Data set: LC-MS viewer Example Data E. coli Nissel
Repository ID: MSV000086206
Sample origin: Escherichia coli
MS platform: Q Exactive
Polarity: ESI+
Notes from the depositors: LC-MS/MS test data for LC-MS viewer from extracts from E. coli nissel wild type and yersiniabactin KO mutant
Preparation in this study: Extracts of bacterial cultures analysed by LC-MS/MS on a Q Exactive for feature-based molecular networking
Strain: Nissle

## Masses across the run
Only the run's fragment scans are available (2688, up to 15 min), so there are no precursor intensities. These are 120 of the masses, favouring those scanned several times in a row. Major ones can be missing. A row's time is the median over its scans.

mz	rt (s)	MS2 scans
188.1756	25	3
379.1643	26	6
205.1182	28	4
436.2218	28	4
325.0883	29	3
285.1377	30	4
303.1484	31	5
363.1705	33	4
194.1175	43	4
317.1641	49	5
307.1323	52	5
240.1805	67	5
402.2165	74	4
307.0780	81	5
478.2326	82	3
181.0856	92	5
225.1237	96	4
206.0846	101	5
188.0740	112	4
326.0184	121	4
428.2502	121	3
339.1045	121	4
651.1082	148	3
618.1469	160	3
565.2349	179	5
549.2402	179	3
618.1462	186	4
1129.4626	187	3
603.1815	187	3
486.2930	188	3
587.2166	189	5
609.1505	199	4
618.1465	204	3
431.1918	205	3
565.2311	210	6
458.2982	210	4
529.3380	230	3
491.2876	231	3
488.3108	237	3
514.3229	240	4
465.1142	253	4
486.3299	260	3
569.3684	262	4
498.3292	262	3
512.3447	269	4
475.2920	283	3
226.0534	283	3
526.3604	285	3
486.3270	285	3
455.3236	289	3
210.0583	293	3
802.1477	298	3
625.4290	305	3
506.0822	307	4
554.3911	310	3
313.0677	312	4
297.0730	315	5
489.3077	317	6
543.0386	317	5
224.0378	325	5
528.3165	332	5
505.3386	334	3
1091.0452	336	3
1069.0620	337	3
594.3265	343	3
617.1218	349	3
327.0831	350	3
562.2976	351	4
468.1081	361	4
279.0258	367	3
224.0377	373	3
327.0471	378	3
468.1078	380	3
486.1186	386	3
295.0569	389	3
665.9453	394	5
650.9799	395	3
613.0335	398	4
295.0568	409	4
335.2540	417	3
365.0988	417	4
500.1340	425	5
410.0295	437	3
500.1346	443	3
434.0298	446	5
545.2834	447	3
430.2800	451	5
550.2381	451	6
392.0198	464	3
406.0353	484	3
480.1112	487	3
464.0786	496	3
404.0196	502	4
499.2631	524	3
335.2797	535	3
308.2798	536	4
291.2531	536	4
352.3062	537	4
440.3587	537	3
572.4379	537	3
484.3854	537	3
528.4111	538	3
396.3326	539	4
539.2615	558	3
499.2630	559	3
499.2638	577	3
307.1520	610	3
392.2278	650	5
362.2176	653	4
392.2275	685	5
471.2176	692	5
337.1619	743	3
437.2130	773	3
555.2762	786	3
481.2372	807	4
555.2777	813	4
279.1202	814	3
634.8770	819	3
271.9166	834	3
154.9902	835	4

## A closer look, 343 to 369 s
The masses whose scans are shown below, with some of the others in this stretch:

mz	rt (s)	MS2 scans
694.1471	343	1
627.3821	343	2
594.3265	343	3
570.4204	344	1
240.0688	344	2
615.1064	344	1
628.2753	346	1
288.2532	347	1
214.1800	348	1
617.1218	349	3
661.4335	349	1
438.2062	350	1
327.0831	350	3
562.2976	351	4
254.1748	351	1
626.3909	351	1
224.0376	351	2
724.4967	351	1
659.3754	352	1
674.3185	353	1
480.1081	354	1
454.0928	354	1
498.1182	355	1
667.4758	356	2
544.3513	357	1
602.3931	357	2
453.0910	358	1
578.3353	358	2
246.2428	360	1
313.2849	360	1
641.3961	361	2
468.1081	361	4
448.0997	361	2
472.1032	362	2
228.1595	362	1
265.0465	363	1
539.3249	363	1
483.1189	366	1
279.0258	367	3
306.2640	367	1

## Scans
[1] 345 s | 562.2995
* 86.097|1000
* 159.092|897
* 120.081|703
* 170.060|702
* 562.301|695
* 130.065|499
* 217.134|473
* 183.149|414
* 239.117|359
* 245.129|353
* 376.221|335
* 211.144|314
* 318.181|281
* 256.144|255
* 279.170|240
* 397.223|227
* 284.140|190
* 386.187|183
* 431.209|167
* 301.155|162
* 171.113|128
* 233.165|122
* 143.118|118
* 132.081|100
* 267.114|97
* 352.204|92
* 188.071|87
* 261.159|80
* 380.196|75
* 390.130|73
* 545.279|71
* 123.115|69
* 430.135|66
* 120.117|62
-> Fragments with one fitting formula: 159.092 C10H11N2+, 132.081 C9H10N+, 130.065 C9H8N+, 120.081 C8H10N+, 86.097 C5H12N+. Possible markers: 159.092 (tryptophan immonium), 130.065 (indole methylene), 120.081 (phenylalanine immonium).

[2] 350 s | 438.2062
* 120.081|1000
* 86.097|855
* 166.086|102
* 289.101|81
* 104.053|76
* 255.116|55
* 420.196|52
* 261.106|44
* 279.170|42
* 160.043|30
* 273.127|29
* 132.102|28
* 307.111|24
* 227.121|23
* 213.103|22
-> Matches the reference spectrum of 2-[(2R)-2-[(2R)-2-formamido-4-(methylsulfanyl)butanamido]-4-methylpentanamido]-3-phenylpropanoic acid. Formula C21H31N3O5S, ion [M+H]+, structure CSCCC(NC=O)C(=O)NC(CC(C)C)C(=O)NC(Cc1ccccc1)C(=O)O. No standard was run, so an isomer is possible. Class: Organic Polymers > Polypeptides.
Fragment ions:
- 86.097 C5H12N+
- 104.053 C4H10NS+
- 120.081 C8H10N+
- 160.043 C6H10NO2S+
- 166.086 C9H12NO2+
- 227.121 C11H19N2OS+
- 279.170 C15H23N2O3+
- 420.196 C21H30N3O4S+ (loss of H2O)

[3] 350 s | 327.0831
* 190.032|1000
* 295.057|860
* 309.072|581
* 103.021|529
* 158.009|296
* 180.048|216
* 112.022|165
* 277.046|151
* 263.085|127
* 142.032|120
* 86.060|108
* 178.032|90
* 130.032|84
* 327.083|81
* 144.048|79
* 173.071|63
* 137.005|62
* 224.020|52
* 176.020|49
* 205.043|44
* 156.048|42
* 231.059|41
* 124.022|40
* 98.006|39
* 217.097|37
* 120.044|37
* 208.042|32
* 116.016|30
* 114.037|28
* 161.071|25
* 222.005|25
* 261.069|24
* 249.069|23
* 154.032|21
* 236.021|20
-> C14H19N2O3S2+; most likely C14H18N2O3S2 as [M+H]+. No structure assigned. (p = 1.00).
Candidates for C14H18N2O3S2 [M+H]+, with the chance of each:
- COC(O)C1CSC(C2CSC(c3ccccc3O)=N2)N1 (in silico) (0.20)
- something else (0.80)
Fragment ions:
- 86.060 C4H8NO+
- 103.021 C4H7OS+
- 112.022 C5H6NS+
- 130.032 C5H8NOS+
- 137.005 C7H5OS+
- 142.032 C6H8NOS+
- 144.048 C6H10NOS+
- 156.048 C7H10NOS+
- 158.009 C6H8NS2+
- 173.071 C10H9N2O+
- 176.020 C6H10NOS2+
- 178.032 C9H8NOS+
- 180.048 C9H10NOS+
- 190.032 C10H8NOS+
- 205.043 C10H9N2OS+
- 224.020 C10H10NOS2+
- 231.059 C12H11N2OS+
- 263.085 C13H15N2O2S+ (loss of CH4OS)
- 277.046 C13H13N2OS2+
- 295.057 C13H15N2O2S2+ (loss of CH4O)
- 309.072 C14H17N2O2S2+ (loss of H2O)
- 327.083 C14H19N2O3S2+ (precursor)

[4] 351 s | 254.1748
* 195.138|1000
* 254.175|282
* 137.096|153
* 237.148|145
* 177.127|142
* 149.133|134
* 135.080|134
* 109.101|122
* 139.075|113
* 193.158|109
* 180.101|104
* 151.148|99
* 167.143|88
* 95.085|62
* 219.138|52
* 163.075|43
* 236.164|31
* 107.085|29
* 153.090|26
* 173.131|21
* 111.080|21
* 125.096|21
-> The ion is C14H24NO3+. (p = 0.99).
Fragment ions:
- 95.085 C7H11+
- 109.101 C8H13+
- 135.080 C9H11O+
- 137.096 C9H13O+
- 139.075 C8H11O2+
- 149.133 C11H17+
- 151.148 C11H19+
- 167.143 C11H19O+ (loss of C3H5NO2)
- 177.127 C12H17O+ (loss of C2H7NO2)
- 180.101 C10H14NO2+ (loss of C4H10O)
- 193.158 C13H21O+ (loss of CH3NO2)
- 195.138 C12H19O2+ (loss of C2H5NO)
- 219.138 C14H19O2+ (loss of H2O + NH3)
- 237.148 C14H21O3+ (loss of NH3)
- 254.175 C14H24NO3+ (precursor)

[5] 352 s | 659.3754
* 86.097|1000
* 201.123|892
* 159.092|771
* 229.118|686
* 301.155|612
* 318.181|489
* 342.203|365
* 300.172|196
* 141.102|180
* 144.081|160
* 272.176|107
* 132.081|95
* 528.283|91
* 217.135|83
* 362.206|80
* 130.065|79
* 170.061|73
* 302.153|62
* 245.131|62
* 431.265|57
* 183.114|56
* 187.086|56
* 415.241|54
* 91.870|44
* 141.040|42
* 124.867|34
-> Fragments with one fitting formula: 159.092 C10H11N2+, 144.081 C10H10N+, 132.081 C9H10N+, 130.065 C9H8N+, 86.097 C5H12N+. Possible markers: 159.092 (tryptophan immonium), 86.097 (leucine or isoleucine immonium).

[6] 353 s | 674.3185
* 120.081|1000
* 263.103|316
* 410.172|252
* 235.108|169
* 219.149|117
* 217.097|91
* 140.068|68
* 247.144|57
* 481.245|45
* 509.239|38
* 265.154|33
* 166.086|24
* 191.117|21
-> Best ion formula, uncertain: C36H44N5O8+. (p = 0.83).
Fragment ions:
- 120.081 C8H10N+
- 217.097 C12H13N2O2+
- 219.149 C13H19N2O+
- 235.108 C12H15N2O3+
- 247.144 C14H19N2O2+
- 263.103 C13H15N2O4+
- 410.172 C22H24N3O5+
- 481.245 C26H33N4O5+

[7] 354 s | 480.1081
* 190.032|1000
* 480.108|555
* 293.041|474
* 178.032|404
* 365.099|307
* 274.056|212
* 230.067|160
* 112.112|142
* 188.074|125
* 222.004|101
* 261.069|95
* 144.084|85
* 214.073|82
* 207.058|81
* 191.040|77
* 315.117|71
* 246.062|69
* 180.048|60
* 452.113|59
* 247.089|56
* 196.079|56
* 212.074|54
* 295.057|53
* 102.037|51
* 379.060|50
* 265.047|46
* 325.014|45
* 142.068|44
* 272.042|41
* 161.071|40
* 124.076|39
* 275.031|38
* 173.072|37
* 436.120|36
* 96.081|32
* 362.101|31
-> C21H26N3O4S3+; most likely C21H25N3O4S3 as [M+H]+. No structure assigned. (p = 0.95). Class: Carboxylic acids and derivatives.
Fragment ions:
- 102.037 C4H8NS+
- 112.112 C7H14N+
- 142.068 C7H12NS+
- 144.084 C7H14NS+
- 178.032 C9H8NOS+
- 180.048 C9H10NOS+
- 188.074 C8H14NO2S+
- 190.032 C10H8NOS+
- 196.079 C10H14NOS+
- 207.058 C10H11N2OS+
- 212.074 C10H14NO2S+
- 214.073 C10H16NS2+
- 222.004 C10H8NOS2+
- 230.067 C10H16NOS2+
- 246.062 C10H16NO2S2+
- 247.089 C13H15N2OS+
- 265.047 C12H13N2OS2+
- 272.042 C11H14NO3S2+
- 274.056 C11H16NO3S2+
- 293.041 C13H13N2O2S2+
- 295.057 C13H15N2O2S2+
- 315.117 C17H19N2O2S+
- 325.014 C13H13N2O2S3+
- 365.099 C17H21N2O3S2+
- 379.060 C17H19N2O2S3+
- 452.113 C20H26N3O3S3+ (loss of CO)
- 480.108 C21H26N3O4S3+ (precursor)

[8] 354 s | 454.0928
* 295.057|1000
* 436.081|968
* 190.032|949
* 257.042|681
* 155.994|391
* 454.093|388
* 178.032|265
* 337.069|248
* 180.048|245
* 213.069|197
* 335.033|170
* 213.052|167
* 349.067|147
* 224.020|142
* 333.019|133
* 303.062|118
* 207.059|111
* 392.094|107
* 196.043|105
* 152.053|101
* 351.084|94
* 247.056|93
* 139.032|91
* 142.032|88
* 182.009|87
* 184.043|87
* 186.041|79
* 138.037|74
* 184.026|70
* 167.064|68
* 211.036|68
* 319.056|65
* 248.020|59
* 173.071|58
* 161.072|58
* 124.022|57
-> C19H24N3O4S3+; most likely C19H23N3O4S3 as [M+H]+. No structure assigned. (p = 0.96). Class: Carboxylic acids and derivatives.
Candidates for C19H23N3O4S3 [M+H]+, with the chance of each:
- Piscibactin, CC1(C(=O)O)CSC(CC(O)C2CSC(C3CSC(c4ccccc4O)=N3)N2)=N1 (0.43)
- CC1SC(CC(O)C2CSC(C3CSC(c4ccccc4O)=N3)N2)=NC1C(=O)O (in silico) (0.04)
- something else (0.53)
Fragment ions:
- 124.022 C6H6NS+
- 138.037 C7H8NS+
- 139.032 C6H7N2S+
- 142.032 C6H8NOS+
- 152.053 C8H10NS+
- 155.994 C6H6NS2+
- 161.072 C9H9N2O+
- 167.064 C8H11N2S+
- 173.071 C10H9N2O+
- 178.032 C9H8NOS+
- 180.048 C9H10NOS+
- 182.009 C8H8NS2+
- 184.043 C8H10NO2S+
- 186.041 C8H12NS2+
- 190.032 C10H8NOS+
- 196.043 C9H10NO2S+
- 207.059 C10H11N2OS+
- 211.036 C9H11N2S2+
- 213.052 C9H13N2S2+
- 224.020 C10H10NOS2+
- 247.056 C9H15N2O2S2+
- 248.020 C12H10NOS2+
- 295.057 C13H15N2O2S2+
- 303.062 C15H15N2OS2+
- 319.056 C15H15N2O2S2+
- 333.019 C15H13N2OS3+
- 335.033 C15H15N2OS3+
- 337.069 C15H17N2O3S2+
- 349.067 C16H17N2O3S2+
- 351.084 C16H19N2O3S2+
- 392.094 C18H22N3OS3+ (loss of CH2O3)
- 436.081 C19H22N3O3S3+ (loss of H2O)
- 454.093 C19H24N3O4S3+ (precursor)

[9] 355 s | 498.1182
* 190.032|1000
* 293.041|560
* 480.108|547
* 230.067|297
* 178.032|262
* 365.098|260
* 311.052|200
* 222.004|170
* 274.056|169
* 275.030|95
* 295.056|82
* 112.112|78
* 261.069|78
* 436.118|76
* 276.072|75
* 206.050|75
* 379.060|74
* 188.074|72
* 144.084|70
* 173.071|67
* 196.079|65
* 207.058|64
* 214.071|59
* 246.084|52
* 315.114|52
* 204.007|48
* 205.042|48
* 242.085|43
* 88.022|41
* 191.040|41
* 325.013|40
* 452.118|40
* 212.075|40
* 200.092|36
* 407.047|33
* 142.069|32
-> C21H28N3O5S3+; most likely C21H27N3O5S3 as [M+H]+. No structure assigned. (p = 0.94). Class: Carboxylic acids and derivatives.
Fragment ions:
- 88.022 C3H6NS+
- 112.112 C7H14N+
- 144.084 C7H14NS+
- 173.071 C10H9N2O+
- 178.032 C9H8NOS+
- 188.074 C8H14NO2S+
- 190.032 C10H8NOS+
- 196.079 C10H14NOS+
- 204.007 C5H6N3O4S+
- 205.042 C10H9N2OS+
- 222.004 C10H8NOS2+
- 230.067 C10H16NOS2+
- 242.085 C11H16NO3S+
- 274.056 C11H16NO3S2+
- 275.030 C13H11N2OS2+
- 276.072 C11H18NO3S2+
- 293.041 C13H13N2O2S2+
- 295.056 C13H15N2O2S2+
- 311.052 C13H15N2O3S2+
- 325.013 C13H13N2O2S3+
- 365.098 C17H21N2O3S2+
- 379.060 C17H19N2O2S3+
- 436.118 C20H26N3O2S3+ (loss of CH2O3)
- 480.108 C21H26N3O4S3+ (loss of H2O)

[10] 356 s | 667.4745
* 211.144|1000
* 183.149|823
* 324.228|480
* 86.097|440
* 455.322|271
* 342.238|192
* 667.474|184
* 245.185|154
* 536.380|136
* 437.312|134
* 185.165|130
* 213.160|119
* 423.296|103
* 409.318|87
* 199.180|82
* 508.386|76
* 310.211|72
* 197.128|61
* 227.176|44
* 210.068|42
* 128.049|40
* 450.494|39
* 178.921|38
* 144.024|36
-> C34H63N6O7+; most likely C34H62N6O7 as [M+H]+. No structure assigned. (p = 0.99).
Fragment ions:
- 86.097 C5H12N+
- 128.049 C9H6N+
- 183.149 C10H19N2O+
- 185.165 C10H21N2O+
- 197.128 C10H17N2O2+
- 199.180 C11H23N2O+
- 211.144 C11H19N2O2+
- 213.160 C11H21N2O2+
- 227.176 C12H23N2O2+
- 245.185 C12H25N2O3+
- 324.228 C17H30N3O3+
- 342.238 C17H32N3O4+
- 423.296 C22H39N4O4+
- 437.312 C23H41N4O4+
- 455.322 C23H43N4O5+
- 508.386 C27H50N5O4+
- 536.380 C28H50N5O5+
- 667.474 C34H63N6O7+ (precursor)

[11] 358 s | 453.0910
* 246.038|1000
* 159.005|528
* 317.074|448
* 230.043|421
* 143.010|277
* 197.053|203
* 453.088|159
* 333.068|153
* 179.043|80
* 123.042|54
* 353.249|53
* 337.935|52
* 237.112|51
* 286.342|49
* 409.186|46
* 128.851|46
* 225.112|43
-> C20H18N2NaO9+; most likely C20H18N2O9 as [M+Na]+. No structure assigned. This ion alone may not settle the call. (p = 0.81).
Fragment ions:
- 123.042 C5H8NaO2+
- 143.010 C7H4NaO2+
- 159.005 C7H4NaO3+
- 179.043 C6H8N2NaO3+
- 197.053 C6H10N2NaO4+
- 230.043 C10H9NNaO4+
- 246.038 C10H9NNaO5+
- 317.074 C13H14N2NaO6+
- 333.068 C13H14N2NaO7+
- 453.088 C20H18N2NaO9+ (precursor)

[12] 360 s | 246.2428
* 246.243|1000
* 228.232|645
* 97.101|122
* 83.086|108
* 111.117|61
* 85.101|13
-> C14H32NO2+; most likely C14H31NO2 as [M+H]+. No structure assigned. (p = 0.97).
Candidates for C14H31NO2 [M+H]+, with the chance of each:
- 12-(2-hydroxyethylamino)dodecan-1-ol, OCCCCCCCCCCCCNCCO (0.43)
- 14-(hydroxyamino)tetradecan-1-ol, OCCCCCCCCCCCCCCNO (0.14)
- something else (0.43)
Fragment ions:
- 83.086 C6H11+
- 97.101 C7H13+
- 111.117 C8H15+
- 228.232 C14H30NO+ (loss of H2O)
- 246.243 C14H32NO2+ (precursor)

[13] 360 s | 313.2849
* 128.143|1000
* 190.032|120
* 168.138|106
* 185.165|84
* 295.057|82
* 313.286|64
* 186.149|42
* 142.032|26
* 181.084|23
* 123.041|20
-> The ion is C18H37N2O2+. (p = 0.99).
Fragment ions:
- 128.143 C8H18N+
- 168.138 C10H18NO+
- 185.165 C10H21N2O+
- 186.149 C10H20NO2+
- 313.286 C18H37N2O2+ (precursor)

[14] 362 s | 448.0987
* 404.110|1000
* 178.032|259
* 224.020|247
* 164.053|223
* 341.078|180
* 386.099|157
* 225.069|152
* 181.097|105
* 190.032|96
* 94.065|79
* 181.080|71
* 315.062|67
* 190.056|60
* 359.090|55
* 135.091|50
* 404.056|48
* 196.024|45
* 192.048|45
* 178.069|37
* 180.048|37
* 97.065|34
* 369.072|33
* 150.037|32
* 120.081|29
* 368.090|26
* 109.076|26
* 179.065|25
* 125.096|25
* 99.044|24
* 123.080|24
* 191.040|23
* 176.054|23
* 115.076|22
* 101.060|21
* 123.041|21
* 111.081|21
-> Losses from the precursor: CO2 to 404.110. Fragments with one fitting formula: 135.091 C8H11N2+, 94.065 C6H8N+.

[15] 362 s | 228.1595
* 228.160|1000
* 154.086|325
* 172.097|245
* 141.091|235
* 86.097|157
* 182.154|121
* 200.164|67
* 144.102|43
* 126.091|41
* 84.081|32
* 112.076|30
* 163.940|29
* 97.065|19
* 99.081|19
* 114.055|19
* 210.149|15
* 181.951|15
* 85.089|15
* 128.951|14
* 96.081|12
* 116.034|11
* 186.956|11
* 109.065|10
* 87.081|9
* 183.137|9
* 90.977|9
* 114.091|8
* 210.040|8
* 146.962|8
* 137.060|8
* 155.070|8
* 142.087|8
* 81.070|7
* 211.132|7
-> The ion is C12H22NO3+. (p = 0.99).
Fragment ions:
- 84.081 C5H10N+
- 86.097 C5H12N+
- 97.065 C6H9O+
- 99.081 C6H11O+
- 112.076 C6H10NO+
- 114.055 C5H8NO2+
- 126.091 C7H12NO+
- 141.091 C8H13O2+ (loss of C4H9NO)
- 144.102 C7H14NO2+ (loss of C5H8O)
- 154.086 C8H12NO2+ (loss of C4H10O)
- 172.097 C8H14NO3+ (loss of C4H8)
- 182.154 C11H20NO+ (loss of CH2O2)
- 200.164 C11H22NO2+ (loss of CO)
- 210.149 C12H20NO2+ (loss of H2O)
- 228.160 C12H22NO3+ (precursor)

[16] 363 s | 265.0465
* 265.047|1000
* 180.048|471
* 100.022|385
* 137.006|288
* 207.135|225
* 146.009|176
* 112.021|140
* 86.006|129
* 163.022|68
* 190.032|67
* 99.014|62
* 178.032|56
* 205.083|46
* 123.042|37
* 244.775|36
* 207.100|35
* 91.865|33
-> The ion is C12H13N2OS2+. (p = 0.99). Class: Phenols.
Fragment ions:
- 86.006 C3H4NS+
- 100.022 C4H6NS+
- 112.021 C5H6NS+
- 137.006 C7H5OS+
- 146.009 C5H8NS2+
- 163.022 C9H7OS+
- 178.032 C9H8NOS+ (loss of C3H5NS)
- 180.048 C9H10NOS+ (loss of C3H3NS)
- 190.032 C10H8NOS+ (loss of C2H5NS)
- 265.047 C12H13N2OS2+ (precursor)

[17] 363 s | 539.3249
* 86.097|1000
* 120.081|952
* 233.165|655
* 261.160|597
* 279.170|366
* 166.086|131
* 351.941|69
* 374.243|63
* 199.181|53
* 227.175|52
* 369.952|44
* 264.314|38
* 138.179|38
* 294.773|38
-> C30H43N4O5+; most likely C30H42N4O5 as [M+H]+. No structure assigned. (p = 0.99). Class: Polypeptides.
Fragment ions:
- 86.097 C5H12N+
- 120.081 C8H10N+
- 166.086 C9H12NO2+
- 199.181 C11H23N2O+
- 227.175 C12H23N2O2+
- 233.165 C14H21N2O+
- 261.160 C15H21N2O2+
- 279.170 C15H23N2O3+
- 374.243 C21H32N3O3+

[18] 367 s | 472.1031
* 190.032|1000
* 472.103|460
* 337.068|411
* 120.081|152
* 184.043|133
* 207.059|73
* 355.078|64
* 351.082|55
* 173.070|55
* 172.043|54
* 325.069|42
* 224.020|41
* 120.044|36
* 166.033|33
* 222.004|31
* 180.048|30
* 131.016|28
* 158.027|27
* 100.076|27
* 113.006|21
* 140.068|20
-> C19H26N3O5S3+; most likely C19H25N3O5S3 as [M+H]+. No structure assigned. (p = 0.97). Class: Carboxylic acids and derivatives.
Fragment ions:
- 120.081 C8H10N+
- 172.043 C7H10NO2S+
- 173.070 C10H9N2O+
- 184.043 C8H10NO2S+
- 190.032 C10H8NOS+
- 207.059 C10H11N2OS+
- 224.020 C10H10NOS2+
- 325.069 C14H17N2O3S2+
- 337.068 C15H17N2O3S2+
- 351.082 C16H19N2O3S2+
- 355.078 C15H19N2O4S2+
- 472.103 C19H26N3O5S3+ (precursor)

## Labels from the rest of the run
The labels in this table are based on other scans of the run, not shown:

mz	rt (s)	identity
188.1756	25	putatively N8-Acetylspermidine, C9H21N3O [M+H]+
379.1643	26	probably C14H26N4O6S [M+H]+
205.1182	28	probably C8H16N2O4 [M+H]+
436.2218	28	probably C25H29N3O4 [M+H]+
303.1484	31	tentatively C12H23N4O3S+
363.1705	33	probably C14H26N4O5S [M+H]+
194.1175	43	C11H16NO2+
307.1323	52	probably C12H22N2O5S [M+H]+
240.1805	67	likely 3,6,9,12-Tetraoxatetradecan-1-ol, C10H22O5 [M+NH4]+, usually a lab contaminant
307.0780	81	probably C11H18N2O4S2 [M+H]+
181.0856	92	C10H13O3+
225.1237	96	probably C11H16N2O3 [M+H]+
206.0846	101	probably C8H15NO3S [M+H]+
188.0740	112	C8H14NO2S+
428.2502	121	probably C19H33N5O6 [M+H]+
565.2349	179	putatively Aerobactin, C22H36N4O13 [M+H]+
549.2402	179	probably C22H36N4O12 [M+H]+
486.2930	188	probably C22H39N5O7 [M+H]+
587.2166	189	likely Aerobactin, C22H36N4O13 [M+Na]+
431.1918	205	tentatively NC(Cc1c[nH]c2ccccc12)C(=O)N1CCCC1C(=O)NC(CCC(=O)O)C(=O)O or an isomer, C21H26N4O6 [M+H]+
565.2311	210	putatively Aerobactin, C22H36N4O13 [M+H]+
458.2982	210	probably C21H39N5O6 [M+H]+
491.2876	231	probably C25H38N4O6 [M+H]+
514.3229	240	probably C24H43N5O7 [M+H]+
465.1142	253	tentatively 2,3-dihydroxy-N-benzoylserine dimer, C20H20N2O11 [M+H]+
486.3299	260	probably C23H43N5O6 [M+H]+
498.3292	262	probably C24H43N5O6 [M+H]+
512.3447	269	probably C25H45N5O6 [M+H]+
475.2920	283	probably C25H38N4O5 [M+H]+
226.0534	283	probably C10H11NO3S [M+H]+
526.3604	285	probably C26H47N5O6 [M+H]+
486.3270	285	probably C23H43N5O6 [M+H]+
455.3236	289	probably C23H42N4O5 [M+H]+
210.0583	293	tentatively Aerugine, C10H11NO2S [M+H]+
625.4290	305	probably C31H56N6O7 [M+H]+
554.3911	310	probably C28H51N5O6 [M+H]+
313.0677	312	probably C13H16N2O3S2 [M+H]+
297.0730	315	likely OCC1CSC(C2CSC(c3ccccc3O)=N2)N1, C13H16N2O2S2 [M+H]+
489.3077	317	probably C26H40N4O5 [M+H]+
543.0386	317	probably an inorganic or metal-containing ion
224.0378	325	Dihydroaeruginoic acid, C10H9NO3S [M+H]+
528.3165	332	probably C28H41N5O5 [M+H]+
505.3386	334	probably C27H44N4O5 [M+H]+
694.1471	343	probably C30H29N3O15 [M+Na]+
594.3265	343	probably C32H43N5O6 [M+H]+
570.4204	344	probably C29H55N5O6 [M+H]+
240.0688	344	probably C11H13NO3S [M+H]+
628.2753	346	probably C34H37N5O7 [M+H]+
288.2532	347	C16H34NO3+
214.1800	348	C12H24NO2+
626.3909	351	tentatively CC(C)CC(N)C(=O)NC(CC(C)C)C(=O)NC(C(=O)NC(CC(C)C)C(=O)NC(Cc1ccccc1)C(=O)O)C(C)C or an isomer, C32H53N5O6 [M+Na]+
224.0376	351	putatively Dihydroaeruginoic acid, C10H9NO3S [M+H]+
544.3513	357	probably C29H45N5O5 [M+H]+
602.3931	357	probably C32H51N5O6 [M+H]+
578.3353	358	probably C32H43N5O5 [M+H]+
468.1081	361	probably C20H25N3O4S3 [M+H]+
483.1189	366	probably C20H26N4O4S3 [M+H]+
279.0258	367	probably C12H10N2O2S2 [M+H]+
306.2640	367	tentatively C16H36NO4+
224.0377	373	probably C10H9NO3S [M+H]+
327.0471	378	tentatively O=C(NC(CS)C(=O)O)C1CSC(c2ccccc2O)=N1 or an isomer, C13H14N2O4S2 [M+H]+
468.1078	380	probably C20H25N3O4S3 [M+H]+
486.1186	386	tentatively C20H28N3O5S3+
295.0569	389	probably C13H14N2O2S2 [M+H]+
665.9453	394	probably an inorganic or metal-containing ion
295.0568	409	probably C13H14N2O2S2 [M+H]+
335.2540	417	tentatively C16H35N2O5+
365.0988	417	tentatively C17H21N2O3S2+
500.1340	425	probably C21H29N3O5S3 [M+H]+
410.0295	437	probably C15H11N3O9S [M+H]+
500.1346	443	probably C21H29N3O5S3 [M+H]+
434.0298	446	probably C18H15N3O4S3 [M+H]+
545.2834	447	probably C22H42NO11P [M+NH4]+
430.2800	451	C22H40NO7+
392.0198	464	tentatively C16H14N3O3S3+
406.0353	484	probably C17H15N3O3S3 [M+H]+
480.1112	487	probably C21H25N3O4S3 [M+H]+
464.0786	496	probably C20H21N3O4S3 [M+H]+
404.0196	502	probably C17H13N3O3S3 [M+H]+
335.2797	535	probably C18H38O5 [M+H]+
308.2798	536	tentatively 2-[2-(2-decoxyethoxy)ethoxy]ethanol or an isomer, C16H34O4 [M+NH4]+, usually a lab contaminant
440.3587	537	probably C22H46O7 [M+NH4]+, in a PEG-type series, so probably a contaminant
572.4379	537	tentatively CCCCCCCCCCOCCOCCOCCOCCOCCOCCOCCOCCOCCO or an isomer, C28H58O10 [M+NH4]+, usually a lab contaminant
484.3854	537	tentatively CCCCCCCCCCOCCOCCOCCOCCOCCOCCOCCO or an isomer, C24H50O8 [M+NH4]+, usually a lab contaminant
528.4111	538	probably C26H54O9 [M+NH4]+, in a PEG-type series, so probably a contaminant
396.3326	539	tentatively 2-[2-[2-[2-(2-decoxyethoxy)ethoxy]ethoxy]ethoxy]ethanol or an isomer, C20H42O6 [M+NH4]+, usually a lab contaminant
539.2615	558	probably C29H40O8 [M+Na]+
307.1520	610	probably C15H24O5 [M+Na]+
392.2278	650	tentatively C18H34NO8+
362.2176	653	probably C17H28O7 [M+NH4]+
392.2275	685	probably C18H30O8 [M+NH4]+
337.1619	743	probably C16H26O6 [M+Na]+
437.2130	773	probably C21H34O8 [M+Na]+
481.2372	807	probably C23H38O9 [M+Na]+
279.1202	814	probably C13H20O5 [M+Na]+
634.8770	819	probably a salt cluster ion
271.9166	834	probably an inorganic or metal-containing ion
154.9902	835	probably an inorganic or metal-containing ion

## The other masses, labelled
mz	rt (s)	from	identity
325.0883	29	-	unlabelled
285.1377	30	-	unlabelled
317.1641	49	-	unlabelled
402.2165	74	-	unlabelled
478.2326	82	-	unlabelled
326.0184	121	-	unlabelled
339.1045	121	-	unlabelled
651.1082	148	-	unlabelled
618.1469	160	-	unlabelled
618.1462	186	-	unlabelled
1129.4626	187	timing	probably [2M+H]+ of the molecule that gives 587.2166 (likely Aerobactin)
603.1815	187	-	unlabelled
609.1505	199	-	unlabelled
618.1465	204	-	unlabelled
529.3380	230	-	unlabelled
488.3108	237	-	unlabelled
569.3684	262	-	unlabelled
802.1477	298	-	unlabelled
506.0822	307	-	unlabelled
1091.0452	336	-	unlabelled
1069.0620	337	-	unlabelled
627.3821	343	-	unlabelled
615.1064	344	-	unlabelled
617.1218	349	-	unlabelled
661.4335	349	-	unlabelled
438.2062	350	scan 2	putatively 2-[(2R)-2-[(2R)-2-formamido-4-(methylsulfanyl)butanamido]-4-methylpentanamido]-3-phenylpropanoic acid or an isomer, C21H31N3O5S [M+H]+
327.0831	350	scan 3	probably C14H18N2O3S2 [M+H]+
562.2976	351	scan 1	unlabelled
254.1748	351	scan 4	C14H24NO3+
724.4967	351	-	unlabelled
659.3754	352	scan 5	unlabelled
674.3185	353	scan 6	tentatively C36H44N5O8+
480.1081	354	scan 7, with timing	probably [M+H-H2O]+ of the molecule that gives 498.1182 (C21H27N3O5S3)
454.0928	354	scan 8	probably C19H23N3O4S3 [M+H]+
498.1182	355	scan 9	probably C21H27N3O5S3 [M+H]+
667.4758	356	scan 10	probably C34H62N6O7 [M+H]+
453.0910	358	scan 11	probably C20H18N2O9 [M+Na]+
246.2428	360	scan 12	probably C14H31NO2 [M+H]+
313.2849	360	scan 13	C18H37N2O2+
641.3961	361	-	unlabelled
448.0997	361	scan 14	unlabelled
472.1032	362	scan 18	probably C19H25N3O5S3 [M+H]+
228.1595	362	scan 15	C12H22NO3+
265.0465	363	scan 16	C12H13N2OS2+
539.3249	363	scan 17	probably C30H42N4O5 [M+H]+
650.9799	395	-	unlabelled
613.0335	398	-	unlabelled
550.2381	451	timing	probably [M+Na]+ of the molecule that gives 545.2834 (C22H42NO11P)
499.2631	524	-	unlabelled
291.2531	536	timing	probably [M+H]+ of the molecule that gives 308.2798 (tentatively 2-[2-(2-decoxyethoxy)ethoxy]ethanol or an isomer), usually a lab contaminant
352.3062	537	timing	probably [M+NH4]+ of the molecule that gives 335.2797 (C18H38O5)
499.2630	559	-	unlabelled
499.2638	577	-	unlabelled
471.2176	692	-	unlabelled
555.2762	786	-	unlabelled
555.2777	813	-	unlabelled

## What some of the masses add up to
- At 189 s, 2 masses probably come from one molecule, likely Aerobactin (C22H36N4O13): 587.2166 [M+Na]+ and 1129.4626 [2M+H]+.
- At 355 s, 2 masses probably come from one molecule, C21H27N3O5S3: 498.1182 [M+H]+ and 480.1081 [M+H-H2O]+.
- At 447 s, 2 masses probably come from one molecule, C22H42NO11P: 545.2834 [M+NH4]+ and 550.2381 [M+Na]+.
- At 535 s, 2 masses probably come from one molecule, C18H38O5: 335.2797 [M+H]+ and 352.3062 [M+NH4]+.
- At 536 s, 2 masses probably come from one molecule, tentatively 2-[2-(2-decoxyethoxy)ethoxy]ethanol or an isomer (C16H34O4), usually a lab contaminant: 308.2798 [M+NH4]+ and 291.2531 [M+H]+.